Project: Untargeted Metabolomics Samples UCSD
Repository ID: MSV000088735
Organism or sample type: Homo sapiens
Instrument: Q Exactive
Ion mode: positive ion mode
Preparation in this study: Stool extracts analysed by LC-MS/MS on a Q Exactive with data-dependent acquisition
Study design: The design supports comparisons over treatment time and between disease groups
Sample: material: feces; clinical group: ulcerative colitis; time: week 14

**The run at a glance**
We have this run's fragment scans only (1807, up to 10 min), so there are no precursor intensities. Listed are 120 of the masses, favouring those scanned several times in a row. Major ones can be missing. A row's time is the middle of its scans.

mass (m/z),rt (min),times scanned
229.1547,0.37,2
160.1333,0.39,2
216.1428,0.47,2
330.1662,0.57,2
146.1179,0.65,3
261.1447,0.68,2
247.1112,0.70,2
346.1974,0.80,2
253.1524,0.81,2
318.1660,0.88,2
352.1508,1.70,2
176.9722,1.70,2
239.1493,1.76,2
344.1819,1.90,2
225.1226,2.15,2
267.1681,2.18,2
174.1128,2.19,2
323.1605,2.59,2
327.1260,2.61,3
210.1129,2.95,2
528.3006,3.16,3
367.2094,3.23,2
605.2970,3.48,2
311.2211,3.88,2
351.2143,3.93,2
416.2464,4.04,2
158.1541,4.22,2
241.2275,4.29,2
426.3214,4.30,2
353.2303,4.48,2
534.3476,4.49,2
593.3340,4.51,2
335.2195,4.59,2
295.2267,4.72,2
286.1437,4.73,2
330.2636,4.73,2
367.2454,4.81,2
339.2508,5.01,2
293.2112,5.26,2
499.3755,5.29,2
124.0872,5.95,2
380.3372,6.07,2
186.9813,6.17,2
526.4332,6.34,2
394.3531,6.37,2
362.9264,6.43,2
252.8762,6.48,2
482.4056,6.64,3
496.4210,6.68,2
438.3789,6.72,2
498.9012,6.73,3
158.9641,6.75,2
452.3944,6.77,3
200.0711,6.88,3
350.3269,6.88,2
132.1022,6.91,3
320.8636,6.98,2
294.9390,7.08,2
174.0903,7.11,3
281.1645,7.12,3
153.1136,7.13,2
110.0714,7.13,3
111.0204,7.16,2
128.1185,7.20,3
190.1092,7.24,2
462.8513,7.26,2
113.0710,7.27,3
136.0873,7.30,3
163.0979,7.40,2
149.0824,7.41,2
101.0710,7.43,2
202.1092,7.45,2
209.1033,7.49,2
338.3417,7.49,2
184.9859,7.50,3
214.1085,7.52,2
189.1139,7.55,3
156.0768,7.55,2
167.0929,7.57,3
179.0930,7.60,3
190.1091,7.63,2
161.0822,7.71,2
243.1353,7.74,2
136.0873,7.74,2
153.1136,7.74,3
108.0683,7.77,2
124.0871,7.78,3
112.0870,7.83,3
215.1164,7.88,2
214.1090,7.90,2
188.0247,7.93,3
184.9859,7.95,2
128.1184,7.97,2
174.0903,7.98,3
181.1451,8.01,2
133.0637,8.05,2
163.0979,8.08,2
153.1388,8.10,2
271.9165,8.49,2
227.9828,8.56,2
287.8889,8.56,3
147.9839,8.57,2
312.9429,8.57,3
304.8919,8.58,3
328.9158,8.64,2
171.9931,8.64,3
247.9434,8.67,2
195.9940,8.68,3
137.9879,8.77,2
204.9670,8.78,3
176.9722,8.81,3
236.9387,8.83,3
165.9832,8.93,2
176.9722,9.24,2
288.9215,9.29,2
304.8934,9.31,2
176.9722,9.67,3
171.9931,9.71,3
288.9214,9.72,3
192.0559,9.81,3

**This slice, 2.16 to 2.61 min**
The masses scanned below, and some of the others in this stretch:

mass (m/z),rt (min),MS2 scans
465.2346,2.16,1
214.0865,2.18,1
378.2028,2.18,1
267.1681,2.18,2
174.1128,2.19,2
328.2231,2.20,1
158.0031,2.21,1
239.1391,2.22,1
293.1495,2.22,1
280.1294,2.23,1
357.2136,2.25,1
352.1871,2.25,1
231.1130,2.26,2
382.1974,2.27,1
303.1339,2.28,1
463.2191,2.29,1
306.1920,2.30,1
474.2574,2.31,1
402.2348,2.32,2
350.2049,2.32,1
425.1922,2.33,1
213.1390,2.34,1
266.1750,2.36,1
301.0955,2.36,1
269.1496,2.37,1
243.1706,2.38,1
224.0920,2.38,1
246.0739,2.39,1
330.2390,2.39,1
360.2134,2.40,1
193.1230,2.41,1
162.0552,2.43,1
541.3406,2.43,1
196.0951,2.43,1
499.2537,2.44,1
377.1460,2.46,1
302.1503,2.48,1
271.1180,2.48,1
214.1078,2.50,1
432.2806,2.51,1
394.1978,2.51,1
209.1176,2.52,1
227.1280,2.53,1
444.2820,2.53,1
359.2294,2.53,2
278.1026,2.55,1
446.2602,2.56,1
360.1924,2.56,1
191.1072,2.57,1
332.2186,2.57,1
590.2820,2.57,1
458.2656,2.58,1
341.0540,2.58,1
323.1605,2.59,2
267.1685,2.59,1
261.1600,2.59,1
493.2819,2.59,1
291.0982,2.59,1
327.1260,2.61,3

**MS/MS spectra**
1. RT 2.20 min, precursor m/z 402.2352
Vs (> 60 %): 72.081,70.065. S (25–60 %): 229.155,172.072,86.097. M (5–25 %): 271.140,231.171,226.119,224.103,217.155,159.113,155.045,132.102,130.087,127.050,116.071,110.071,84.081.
Likely formula C17H31N5O6 ([M+H]+, ion C17H32N5O6+).
Annotated peaks:
- m/z 271.140 C11H19N4O4+ (loss of C6H13NO2)
- m/z 231.171 C11H23N2O3+ (loss of C6H9N3O3)
- m/z 229.155 C11H21N2O3+ (loss of C6H11N3O3)
- m/z 226.119 C10H16N3O3+ (loss of C7H16N2O3)
- m/z 224.103 C10H14N3O3+ (loss of C7H18N2O3)
- m/z 217.155 C10H21N2O3+ (loss of C7H11N3O3)
- m/z 172.072 C6H10N3O3+
- m/z 159.113 C7H15N2O2+
- m/z 155.045 C6H7N2O3+
- m/z 132.102 C6H14NO2+
- m/z 130.087 C6H12NO2+
- m/z 127.050 C5H7N2O2+
- m/z 116.071 C5H10NO2+
- m/z 110.071 C5H8N3+
- m/z 86.097 C5H12N+
- m/z 84.081 C5H10N+
- m/z 72.081 C4H10N+
- m/z 70.065 C4H8N+

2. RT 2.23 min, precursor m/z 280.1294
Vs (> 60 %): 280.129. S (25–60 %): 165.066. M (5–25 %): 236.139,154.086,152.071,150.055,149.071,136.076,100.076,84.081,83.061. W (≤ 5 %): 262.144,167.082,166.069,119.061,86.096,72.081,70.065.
Candidate ion formulas, none certain: C13H18N3O4+ 0.76. If right, neutral C13H17N3O4, [M+H]+. If C13H18N3O4+: assigned product ions: 236.139 C12H18N3O2+, 167.082 C8H11N2O2+, 165.066 C8H9N2O2+, 154.086 C8H12NO2+, 152.071 C8H10NO2+, 150.055 C8H8NO2+, 149.071 C8H9N2O+, 136.076 C8H10NO+, 119.061 C7H7N2+, 100.076 C5H10NO+, 86.096 C5H12N+, 84.081 C5H10N+, 83.061 C4H7N2+, 72.081 C4H10N+, 70.065 C4H8N+. Mass differences fit CO2 to 236.139.

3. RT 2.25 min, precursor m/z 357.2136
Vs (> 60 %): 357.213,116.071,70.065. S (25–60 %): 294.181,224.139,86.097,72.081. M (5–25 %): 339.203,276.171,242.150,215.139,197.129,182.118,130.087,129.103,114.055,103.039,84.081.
Tentatively Gln-Leu-Pro, CC(C)CC(NC(=O)C(N)CCC(N)=O)C(=O)N1CCCC1C(=O)O or a related isomer (C16H28N4O5, [M+H]+).
Possible structures for C16H28N4O5 [M+H]+ (probability):
- Gln-Leu-Pro, CC(C)CC(NC(=O)C(N)CCC(N)=O)C(=O)N1CCCC1C(=O)O, p=0.09
- Gln-Ile-Pro, CCC(C)C(NC(=O)C(N)CCC(N)=O)C(=O)N1CCCC1C(=O)O, p=0.04
- none of these, p=0.87
Annotated peaks:
- m/z 357.213 precursor
- m/z 339.203 C16H27N4O4+ (loss of H2O)
- m/z 294.181 C15H24N3O3+ (loss of CH5NO2)
- m/z 276.171 C15H22N3O2+
- m/z 242.150 C11H20N3O3+ (loss of C5H9NO2)
- m/z 224.139 C11H18N3O2+ (loss of C5H11NO3)
- m/z 215.139 C10H19N2O3+ (loss of C6H10N2O2)
- m/z 197.129 C10H17N2O2+ (loss of C6H12N2O3)
- m/z 182.118 C10H16NO2+ (loss of C6H13N3O3)
- m/z 130.087 C6H12NO2+
- m/z 129.103 C6H13N2O+
- m/z 116.071 C5H10NO2+
- m/z 114.055 C5H8NO2+
- m/z 103.039 C4H7O3+
- m/z 86.097 C5H12N+
- m/z 84.081 C5H10N+
- m/z 72.081 C4H10N+
- m/z 70.065 C4H8N+

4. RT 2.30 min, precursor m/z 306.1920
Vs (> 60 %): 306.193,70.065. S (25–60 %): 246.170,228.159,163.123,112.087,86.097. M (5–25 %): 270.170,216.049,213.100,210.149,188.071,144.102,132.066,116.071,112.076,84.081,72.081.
Candidate ion formulas, none certain: C14H28NO6+ 0.69. If right, neutral C14H27NO6, [M+H]+. If C14H28NO6+: assigned product ions: 270.170 C14H24NO4+, 246.170 C12H24NO4+, 228.159 C12H22NO3+, 210.149 C12H20NO2+, 144.102 C7H14NO2+, 132.066 C5H10NO3+, 116.071 C5H10NO2+, 112.076 C6H10NO+, 86.097 C5H12N+, 84.081 C5H10N+, 72.081 C4H10N+, 70.065 C4H8N+. Mass differences fit 2 H2O to 270.170, C2H4O2 to 246.170.

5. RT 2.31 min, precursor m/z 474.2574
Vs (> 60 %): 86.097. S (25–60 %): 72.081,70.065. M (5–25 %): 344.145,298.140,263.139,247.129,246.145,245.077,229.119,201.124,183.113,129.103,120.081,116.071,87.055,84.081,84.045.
Likely formula C20H35N5O8 ([M+H]+, ion C20H36N5O8+).
Annotated peaks:
- m/z 344.145 C14H22N3O7+ (loss of C6H14N2O)
- m/z 298.140 C13H20N3O5+ (loss of C7H16N2O3)
- m/z 263.139 C14H19N2O3+
- m/z 247.129 C10H19N2O5+
- m/z 246.145 C10H20N3O4+
- m/z 245.077 C9H13N2O6+
- m/z 229.119 C10H17N2O4+
- m/z 201.124 C9H17N2O3+
- m/z 183.113 C9H15N2O2+
- m/z 129.103 C6H13N2O+
- m/z 120.081 C8H10N+
- m/z 116.071 C5H10NO2+
- m/z 87.055 C3H7N2O+
- m/z 86.097 C5H12N+
- m/z 84.081 C5H10N+
- m/z 84.045 C4H6NO+
- m/z 72.081 C4H10N+
- m/z 70.065 C4H8N+

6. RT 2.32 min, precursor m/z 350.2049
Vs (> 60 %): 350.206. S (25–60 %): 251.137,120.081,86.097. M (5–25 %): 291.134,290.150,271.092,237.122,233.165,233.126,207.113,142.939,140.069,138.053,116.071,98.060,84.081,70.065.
Best ion formula, uncertain: C16H29N3NaO4+. Another ion of the same compound would help confirm this.
Annotated peaks:
- m/z 350.206 precursor
- m/z 290.150 C15H23NaO4+•
- m/z 251.137 C11H20N2NaO3+ (loss of C5H9NO)
- m/z 237.122 C10H18N2NaO3+ (loss of C6H11NO)
- m/z 233.165 C14H21N2O+
- m/z 233.126 C11H18N2NaO2+ (loss of C5H11NO2)
- m/z 207.113 C11H15N2O2+
- m/z 140.069 C5H11NNaO2+
- m/z 138.053 C5H9NNaO2+
- m/z 120.081 C8H10N+
- m/z 116.071 C5H10NO2+
- m/z 98.060 C5H8NO+
- m/z 86.097 C5H12N+
- m/z 84.081 C5H10N+
- m/z 70.065 C4H8N+

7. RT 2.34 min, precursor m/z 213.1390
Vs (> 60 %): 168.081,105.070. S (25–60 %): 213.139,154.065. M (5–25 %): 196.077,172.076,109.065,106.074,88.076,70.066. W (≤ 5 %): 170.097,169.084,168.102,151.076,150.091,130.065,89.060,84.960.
Likely formula C14H16N2 ([M+H]+, ion C14H17N2+).
Possible structures for C14H17N2 [M]+ (probability):
- 3-methyl-1-[(3-methylphenyl)methyl]pyridin-1-ium-2-amine, Cc1cccc(C[n+]2cccc(C)c2N)c1, p=0.15
- 5-methyl-1-[(2-methylphenyl)methyl]pyridin-1-ium-2-amine, Cc1ccc(N)[n+](Cc2ccccc2C)c1, p=0.10
- 4-methyl-1-[(3-methylphenyl)methyl]pyridin-1-ium-2-amine, Cc1cccc(C[n+]2ccc(C)cc2N)c1, p=0.10
- none of these, p=0.65
Annotated peaks:
- m/z 213.139 precursor
- m/z 168.081 C12H10N+ (loss of C2H7N)
- m/z 154.065 C11H8N+ (loss of C3H9N)
- m/z 105.070 C8H9+ (loss of C6H8N2)
- m/z 70.066 C4H8N+ (loss of C10H9N)

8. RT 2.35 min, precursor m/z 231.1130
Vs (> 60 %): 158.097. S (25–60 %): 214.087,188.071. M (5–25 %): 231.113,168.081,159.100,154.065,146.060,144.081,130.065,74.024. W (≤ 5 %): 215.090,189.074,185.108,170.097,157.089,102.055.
C13H14N2O2, seen as [M+H]+. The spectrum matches Tetrahydroharman-3-carboxylic acid, CC1NC(C(=O)O)Cc2c1[nH]c1ccccc21 (MSI level 2).
Annotated peaks:
- m/z 231.113 precursor
- m/z 214.087 C13H12NO2+ (loss of NH3)
- m/z 188.071 C11H10NO2+ (loss of C2H5N)
- m/z 185.108 C12H13N2+ (loss of CH2O2)
- m/z 170.097 C12H12N+ (loss of CH3NO2)
- m/z 168.081 C12H10N+ (loss of CH5NO2)
- m/z 158.097 C11H12N+ (loss of C2H3NO2)
- m/z 154.065 C11H8N+ (loss of C2H7NO2)
- m/z 146.060 C9H8NO+ (loss of C4H7NO)
- m/z 144.081 C10H10N+ (loss of C3H5NO2)
- m/z 130.065 C9H8N+ indolylmethyl (quinolinium)
- m/z 102.055 C4H8NO2+ (loss of C9H7N)
- m/z 74.024 C2H4NO2+ (loss of C11H11N)

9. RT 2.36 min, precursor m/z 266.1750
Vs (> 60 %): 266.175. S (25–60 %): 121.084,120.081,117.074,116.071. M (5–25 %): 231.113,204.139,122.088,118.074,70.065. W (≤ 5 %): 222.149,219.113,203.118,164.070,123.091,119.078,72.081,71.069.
Best ion formula, uncertain: C15H24NO3+. A better scan would help confirm this.

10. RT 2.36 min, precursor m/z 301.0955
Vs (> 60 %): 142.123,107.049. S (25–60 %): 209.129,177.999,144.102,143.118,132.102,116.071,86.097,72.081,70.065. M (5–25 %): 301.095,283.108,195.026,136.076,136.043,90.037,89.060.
Low-mass fragments fit 144.102 C7H14NO2+, 143.118 C7H15N2O+, 142.123 C8H16NO+, 136.076 C8H10NO+, 132.102 C6H14NO2+, 116.071 C5H10NO2+, 107.049 C7H7O+, 89.060 C4H9O2+, 86.097 C5H12N+, 72.081 C4H10N+, 70.065 C4H8N+. Often a marker: 136.076 (tyrosine immonium), 89.060 (polyethylene glycol unit), 86.097 (leucine or isoleucine immonium); isomers are possible.

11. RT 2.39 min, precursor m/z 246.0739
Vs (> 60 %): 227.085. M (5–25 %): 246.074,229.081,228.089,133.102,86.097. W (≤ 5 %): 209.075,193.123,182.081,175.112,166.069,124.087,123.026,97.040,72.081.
Ion formula C11H13NNaO4+; adduct and structure open. Another ion of the same compound would help confirm this. Much of the strong signal is not assigned to this ion.

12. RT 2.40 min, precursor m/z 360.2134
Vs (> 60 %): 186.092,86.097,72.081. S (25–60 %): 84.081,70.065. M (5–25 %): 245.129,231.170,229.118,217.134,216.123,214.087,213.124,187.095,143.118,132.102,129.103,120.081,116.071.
Best ion formula, uncertain: C16H30N3O6+. A better scan would help confirm this.
Possible structures for C16H29N3O6 [M+H]+ (probability):
- Leu-Glu-Val, CC(C)CC(N)C(=O)NC(CCC(=O)O)C(=O)NC(C(=O)O)C(C)C, p=0.10
- Ile-Glu-Val, CCC(C)C(N)C(=O)NC(CCC(=O)O)C(=O)NC(C(=O)O)C(C)C, p=0.08
- Glu-Ile-Val, CCC(C)C(NC(=O)C(N)CCC(=O)O)C(=O)NC(C(=O)O)C(C)C, p=0.04
- Val-Glu-Ile, CCC(C)C(NC(=O)C(CCC(=O)O)NC(=O)C(N)C(C)C)C(=O)O, p=0.04
- none of these, p=0.74
Annotated peaks:
- m/z 245.129 C14H17N2O2+
- m/z 231.170 C11H23N2O3+ (loss of C5H7NO3)
- m/z 229.118 C10H17N2O4+ (loss of C6H13NO2)
- m/z 217.134 C13H17N2O+
- m/z 216.123 C10H18NO4+ (loss of C6H12N2O2)
- m/z 214.087 C13H12NO2+
- m/z 213.124 C10H17N2O3+ (loss of C6H13NO3)
- m/z 186.092 C12H12NO+
- m/z 143.118 C7H15N2O+
- m/z 132.102 C6H14NO2+
- m/z 129.103 C6H13N2O+
- m/z 120.081 C8H10N+
- m/z 116.071 C5H10NO2+
- m/z 86.097 C5H12N+
- m/z 84.081 C5H10N+
- m/z 72.081 C4H10N+
- m/z 70.065 C4H8N+

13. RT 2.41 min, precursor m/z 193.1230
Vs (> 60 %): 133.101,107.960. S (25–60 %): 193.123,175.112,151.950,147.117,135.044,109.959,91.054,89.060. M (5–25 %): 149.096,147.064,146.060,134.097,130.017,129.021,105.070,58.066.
Likely formula C12H16O2 ([M+H]+, ion C12H17O2+).
Annotated peaks:
- m/z 193.123 precursor
- m/z 175.112 C12H15O+ (loss of H2O)
- m/z 149.096 C10H13O+ (loss of C2H4O)
- m/z 147.117 C11H15+ (loss of CH2O2)
- m/z 135.044 C8H7O2+ (loss of C4H10)
- m/z 133.101 C10H13+ (loss of C2H4O2)
- m/z 105.070 C8H9+ (loss of C4H8O2)
- m/z 91.054 C7H7+ (loss of C5H10O2)

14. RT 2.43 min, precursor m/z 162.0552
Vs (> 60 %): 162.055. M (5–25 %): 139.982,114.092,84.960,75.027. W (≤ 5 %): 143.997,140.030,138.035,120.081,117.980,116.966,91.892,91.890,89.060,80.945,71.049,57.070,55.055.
Best ion formula, uncertain: C9H8NO2+. A better scan would help confirm this.

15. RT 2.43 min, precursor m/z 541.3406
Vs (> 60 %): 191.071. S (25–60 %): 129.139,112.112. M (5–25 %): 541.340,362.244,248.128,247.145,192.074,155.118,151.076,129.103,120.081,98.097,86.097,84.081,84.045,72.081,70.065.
Likely formula C30H44N4O5 ([M+H]+, ion C30H45N4O5+).
Annotated peaks:
- m/z 541.340 precursor
- m/z 362.244 C20H32N3O3+ (loss of C10H13NO2)
- m/z 248.128 C14H18NO3+
- m/z 247.145 C14H19N2O2+
- m/z 191.071 C11H11O3+
- m/z 155.118 C8H15N2O+
- m/z 151.076 C9H11O2+
- m/z 129.139 C7H17N2+
- m/z 129.103 C6H13N2O+
- m/z 120.081 C8H10N+
- m/z 112.112 C7H14N+
- m/z 98.097 C6H12N+
- m/z 86.097 C5H12N+
- m/z 84.081 C5H10N+
- m/z 84.045 C4H6NO+
- m/z 72.081 C4H10N+
- m/z 70.065 C4H8N+

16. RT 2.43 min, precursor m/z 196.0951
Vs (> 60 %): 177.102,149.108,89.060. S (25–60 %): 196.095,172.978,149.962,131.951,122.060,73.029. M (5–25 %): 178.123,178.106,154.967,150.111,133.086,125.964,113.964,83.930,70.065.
Low-mass fragments fit 133.086 C6H13O3+, 122.060 C7H8NO+, 89.060 C4H9O2+, 73.029 C3H5O2+, 70.065 C4H8N+. Often a marker: 89.060 (polyethylene glycol unit), 70.065 (proline immonium); isomers are possible.

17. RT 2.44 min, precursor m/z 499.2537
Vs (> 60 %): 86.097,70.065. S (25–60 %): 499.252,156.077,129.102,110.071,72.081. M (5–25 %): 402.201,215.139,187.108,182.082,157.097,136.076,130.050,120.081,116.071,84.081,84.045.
Low-mass fragments fit 157.097 C7H13N2O2+, 156.077 C6H10N3O2+, 136.076 C8H10NO+, 130.050 C5H8NO3+, 129.102 C6H13N2O+, 120.081 C8H10N+, 116.071 C5H10NO2+, 110.071 C5H8N3+, 86.097 C5H12N+, 84.081 C5H10N+, 84.045 C4H6NO+, 72.081 C4H10N+, 70.065 C4H8N+. Often a marker: 136.076 (tyrosine immonium), 110.071 (histidine immonium), 86.097 (leucine or isoleucine immonium); isomers are possible.

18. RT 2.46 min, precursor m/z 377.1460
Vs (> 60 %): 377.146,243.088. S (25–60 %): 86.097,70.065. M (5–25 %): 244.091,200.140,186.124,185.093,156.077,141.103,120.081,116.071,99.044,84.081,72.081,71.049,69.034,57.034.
[M+H]+ of C17H20N4O6, probably Riboflavin, Cc1cc2nc3c(=O)[nH]c(=O)nc-3n(CC(O)C(O)C(O)CO)c2cc1C.
Possible structures for C17H20N4O6 [M+H]+ (probability):
- Riboflavin, Cc1cc2nc3c(=O)[nH]c(=O)nc-3n(CC(O)C(O)C(O)CO)c2cc1C, p=0.78
- Cc1cc2nc3[nH]c(=O)n(CC(O)C(O)C(O)CO)c(=O)c3nc2cc1C, p=0.04
- none of these, p=0.18
Annotated peaks:
- m/z 377.146 precursor
- m/z 243.088 C12H11N4O2+ (*n1c2nc(=O)[nH]c(=O)c-2nc2cc(C)c(C)cc21)
- m/z 186.124 C8H16N3O2+ (loss of C9H5NO4)
- m/z 185.093 C8H13N2O3+ (loss of C9H8N2O3)
- m/z 156.077 C6H10N3O2+
- m/z 141.103 C7H13N2O+
- m/z 120.081 C8H10N+
- m/z 116.071 C5H10NO2+
- m/z 99.044 C5H7O2+
- m/z 86.097 C5H12N+
- m/z 84.081 C5H10N+
- m/z 72.081 C4H10N+
- m/z 71.049 C4H7O+
- m/z 70.065 C4H8N+
- m/z 69.034 C4H5O+
- m/z 57.034 C3H5O+

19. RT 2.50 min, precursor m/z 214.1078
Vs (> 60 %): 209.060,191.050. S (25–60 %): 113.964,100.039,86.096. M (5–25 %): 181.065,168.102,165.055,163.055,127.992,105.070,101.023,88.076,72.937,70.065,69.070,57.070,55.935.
Ion formula C10H16NO4+; adduct and structure open. A better scan would help confirm this. Much of the strong signal is not assigned to this ion.

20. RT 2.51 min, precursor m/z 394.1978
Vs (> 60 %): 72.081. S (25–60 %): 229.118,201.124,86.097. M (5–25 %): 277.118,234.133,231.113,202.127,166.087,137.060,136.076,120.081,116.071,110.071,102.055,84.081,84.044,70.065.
Tentatively Val-Glu-Phe, CC(C)C(N)C(=O)NC(CCC(=O)O)C(=O)NC(Cc1ccccc1)C(=O)O or a related isomer (C19H27N3O6, [M+H]+). Class: Carboxylic acids and derivatives.
Annotated peaks:
- m/z 277.118 C14H17N2O4+ (loss of C5H11NO2)
- m/z 234.133 C10H20NO5+ (loss of C9H8N2O)
- m/z 231.113 C13H15N2O2+ (loss of C6H13NO4)
- m/z 229.118 C10H17N2O4+ (loss of C9H11NO2)
- m/z 201.124 C9H17N2O3+ (loss of C10H11NO3)
- m/z 166.087 C9H12NO2+
- m/z 137.060 C8H9O2+
- m/z 136.076 C8H10NO+
- m/z 120.081 C8H10N+
- m/z 116.071 C5H10NO2+
- m/z 110.071 C5H8N3+
- m/z 102.055 C4H8NO2+
- m/z 86.097 C5H12N+
- m/z 84.081 C5H10N+
- m/z 84.044 C4H6NO+
- m/z 72.081 C4H10N+
- m/z 70.065 C4H8N+

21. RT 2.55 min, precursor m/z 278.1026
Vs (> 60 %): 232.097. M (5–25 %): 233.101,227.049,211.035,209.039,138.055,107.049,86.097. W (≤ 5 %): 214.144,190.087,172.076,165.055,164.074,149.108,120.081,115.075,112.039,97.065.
Likely formula C14H15NO5 ([M+H]+, ion C14H16NO5+).
Annotated peaks:
- m/z 232.097 C13H14NO3+ (loss of CH2O2)
- m/z 165.055 C9H9O3+ (loss of C5H7NO2)
- m/z 138.055 C7H8NO2+ (loss of C7H8O3)
- m/z 107.049 C7H7O+ (loss of C7H9NO4)

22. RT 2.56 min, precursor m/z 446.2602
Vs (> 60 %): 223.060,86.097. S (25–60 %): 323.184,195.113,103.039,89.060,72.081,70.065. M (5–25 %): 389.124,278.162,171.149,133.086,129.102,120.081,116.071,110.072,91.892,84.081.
Likely formula C19H35N5O7 ([M+H]+, ion C19H36N5O7+). A better scan would help confirm this.
Annotated peaks:
- m/z 323.184 C16H25N3O4+•
- m/z 278.162 C15H22N2O3+•
- m/z 223.060 C11H11O5+
- m/z 195.113 C10H15N2O2+
- m/z 171.149 C9H19N2O+
- m/z 133.086 C6H13O3+
- m/z 129.102 C6H13N2O+
- m/z 120.081 C8H10N+
- m/z 116.071 C5H10NO2+
- m/z 110.072 C5H8N3+
- m/z 103.039 C4H7O3+
- m/z 89.060 C4H9O2+
- m/z 86.097 C5H12N+
- m/z 84.081 C5H10N+
- m/z 72.081 C4H10N+
- m/z 70.065 C4H8N+

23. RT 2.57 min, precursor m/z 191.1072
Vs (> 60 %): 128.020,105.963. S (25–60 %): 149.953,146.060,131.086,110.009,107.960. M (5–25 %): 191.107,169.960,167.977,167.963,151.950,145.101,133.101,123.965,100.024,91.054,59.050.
Ion formula C12H15O2+; adduct and structure open. A better scan would help confirm this. Much of the strong signal is not assigned to this ion.

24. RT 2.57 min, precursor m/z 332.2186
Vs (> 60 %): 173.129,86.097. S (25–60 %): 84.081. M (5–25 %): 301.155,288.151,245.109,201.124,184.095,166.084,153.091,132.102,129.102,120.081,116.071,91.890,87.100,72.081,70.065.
Tentatively Ser-Ile-Leu, CCC(C)C(NC(=O)C(N)CO)C(=O)NC(CC(C)C)C(=O)O or a related isomer (C15H29N3O5, [M+H]+). Class: Carboxylic acids and derivatives.
Annotated peaks:
- m/z 201.124 C9H17N2O3+ (loss of C6H13NO2)
- m/z 173.129 C8H17N2O2+ (loss of C7H13NO3)
- m/z 153.091 C9H13O2+ (loss of C6H17N3O3)
- m/z 132.102 C6H14NO2+
- m/z 129.102 C6H13N2O+
- m/z 120.081 C8H10N+
- m/z 116.071 C5H10NO2+
- m/z 86.097 C5H12N+
- m/z 84.081 C5H10N+
- m/z 72.081 C4H10N+
- m/z 70.065 C4H8N+

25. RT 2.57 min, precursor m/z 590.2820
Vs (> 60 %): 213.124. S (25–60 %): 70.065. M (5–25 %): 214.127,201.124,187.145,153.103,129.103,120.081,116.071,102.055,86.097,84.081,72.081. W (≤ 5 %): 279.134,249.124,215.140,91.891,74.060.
Best ion formula, uncertain: C26H41N5NaO9+. Another ion of the same compound would help confirm this.
Annotated peaks:
- m/z 279.134 C14H19N2O4+
- m/z 249.124 C13H17N2O3+
- m/z 215.140 C10H19N2O3+
- m/z 213.124 C10H17N2O3+
- m/z 201.124 C9H17N2O3+
- m/z 187.145 C9H19N2O2+
- m/z 153.103 C8H13N2O+
- m/z 129.103 C6H13N2O+
- m/z 120.081 C8H10N+
- m/z 116.071 C5H10NO2+
- m/z 102.055 C4H8NO2+
- m/z 86.097 C5H12N+
- m/z 84.081 C5H10N+
- m/z 74.060 C3H8NO+
- m/z 72.081 C4H10N+
- m/z 70.065 C4H8N+

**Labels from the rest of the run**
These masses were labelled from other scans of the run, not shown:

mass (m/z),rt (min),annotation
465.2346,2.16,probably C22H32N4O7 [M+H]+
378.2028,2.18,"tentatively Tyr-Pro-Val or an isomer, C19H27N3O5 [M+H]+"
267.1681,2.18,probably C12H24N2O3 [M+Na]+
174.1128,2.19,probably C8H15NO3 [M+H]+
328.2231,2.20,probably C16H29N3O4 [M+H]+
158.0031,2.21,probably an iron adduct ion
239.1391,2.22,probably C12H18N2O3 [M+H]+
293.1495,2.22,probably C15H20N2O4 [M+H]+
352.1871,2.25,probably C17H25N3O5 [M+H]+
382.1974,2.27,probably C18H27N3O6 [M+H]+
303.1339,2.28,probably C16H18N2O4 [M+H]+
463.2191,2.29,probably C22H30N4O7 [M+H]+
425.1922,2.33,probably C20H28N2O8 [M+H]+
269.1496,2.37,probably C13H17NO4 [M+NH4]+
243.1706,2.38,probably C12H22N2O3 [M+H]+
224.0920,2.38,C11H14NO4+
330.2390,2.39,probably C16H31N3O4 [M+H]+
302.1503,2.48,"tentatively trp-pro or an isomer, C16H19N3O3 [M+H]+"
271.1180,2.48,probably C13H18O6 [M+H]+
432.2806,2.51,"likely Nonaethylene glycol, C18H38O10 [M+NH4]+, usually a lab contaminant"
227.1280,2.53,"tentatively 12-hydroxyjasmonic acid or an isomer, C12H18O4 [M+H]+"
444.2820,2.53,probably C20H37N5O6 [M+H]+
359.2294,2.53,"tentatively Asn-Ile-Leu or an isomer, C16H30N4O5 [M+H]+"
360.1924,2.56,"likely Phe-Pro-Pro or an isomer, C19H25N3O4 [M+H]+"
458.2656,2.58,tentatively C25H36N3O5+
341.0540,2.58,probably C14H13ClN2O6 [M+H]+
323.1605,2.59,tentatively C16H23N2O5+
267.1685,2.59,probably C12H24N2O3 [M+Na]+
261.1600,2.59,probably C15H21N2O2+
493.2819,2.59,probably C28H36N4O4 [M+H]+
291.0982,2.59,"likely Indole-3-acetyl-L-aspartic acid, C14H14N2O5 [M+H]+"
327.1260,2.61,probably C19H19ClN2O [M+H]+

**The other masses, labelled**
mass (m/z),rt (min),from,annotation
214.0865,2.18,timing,probably [M+H-NH3]+ of the molecule that gives 231.1130 (putatively Tetrahydroharman-3-carboxylic acid)
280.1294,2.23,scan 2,unassigned
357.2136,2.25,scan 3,"tentatively Gln-Leu-Pro or an isomer, C16H28N4O5 [M+H]+"
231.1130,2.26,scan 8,"putatively Tetrahydroharman-3-carboxylic acid, C13H14N2O2 [M+H]+"
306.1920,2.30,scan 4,unassigned
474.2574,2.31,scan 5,probably C20H35N5O8 [M+H]+
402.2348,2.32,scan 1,probably C17H31N5O6 [M+H]+
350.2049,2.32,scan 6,tentatively C16H29N3NaO4+
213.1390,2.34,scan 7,probably C14H16N2 [M+H]+
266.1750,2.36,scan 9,tentatively C15H24NO3+
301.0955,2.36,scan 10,unassigned
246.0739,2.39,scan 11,probably C11H13NNaO4+ (the spectrum may be mixed)
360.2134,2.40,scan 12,tentatively C16H30N3O6+
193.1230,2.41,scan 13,probably C12H16O2 [M+H]+
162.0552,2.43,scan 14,tentatively C9H8NO2+
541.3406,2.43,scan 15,probably C30H44N4O5 [M+H]+
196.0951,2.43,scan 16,unassigned
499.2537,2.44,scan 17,unassigned
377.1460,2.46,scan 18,"likely Riboflavin, C17H20N4O6 [M+H]+"
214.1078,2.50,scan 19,probably C10H16NO4+ (the spectrum may be mixed)
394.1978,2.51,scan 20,"tentatively Val-Glu-Phe or an isomer, C19H27N3O6 [M+H]+"
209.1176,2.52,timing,probably [M+H-H2O]+ of the molecule that gives 227.1280 (tentatively 12-hydroxyjasmonic acid or an isomer)
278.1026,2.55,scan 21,probably C14H15NO5 [M+H]+
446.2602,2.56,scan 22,probably C19H35N5O7 [M+H]+
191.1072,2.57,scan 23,probably C12H15O2+ (the spectrum may be mixed)
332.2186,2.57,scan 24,"tentatively Ser-Ile-Leu or an isomer, C15H29N3O5 [M+H]+"
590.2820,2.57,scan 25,tentatively C26H41N5NaO9+

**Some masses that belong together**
- At 2.26 min, 2 masses probably come from one molecule, putatively Tetrahydroharman-3-carboxylic acid (C13H14N2O2): 231.1130 [M+H]+ and 214.0865 [M+H-NH3]+.
- At 2.53 min, 2 masses probably come from one molecule, tentatively 12-hydroxyjasmonic acid or an isomer (C12H18O4): 227.1280 [M+H]+ and 209.1176 [M+H-H2O]+.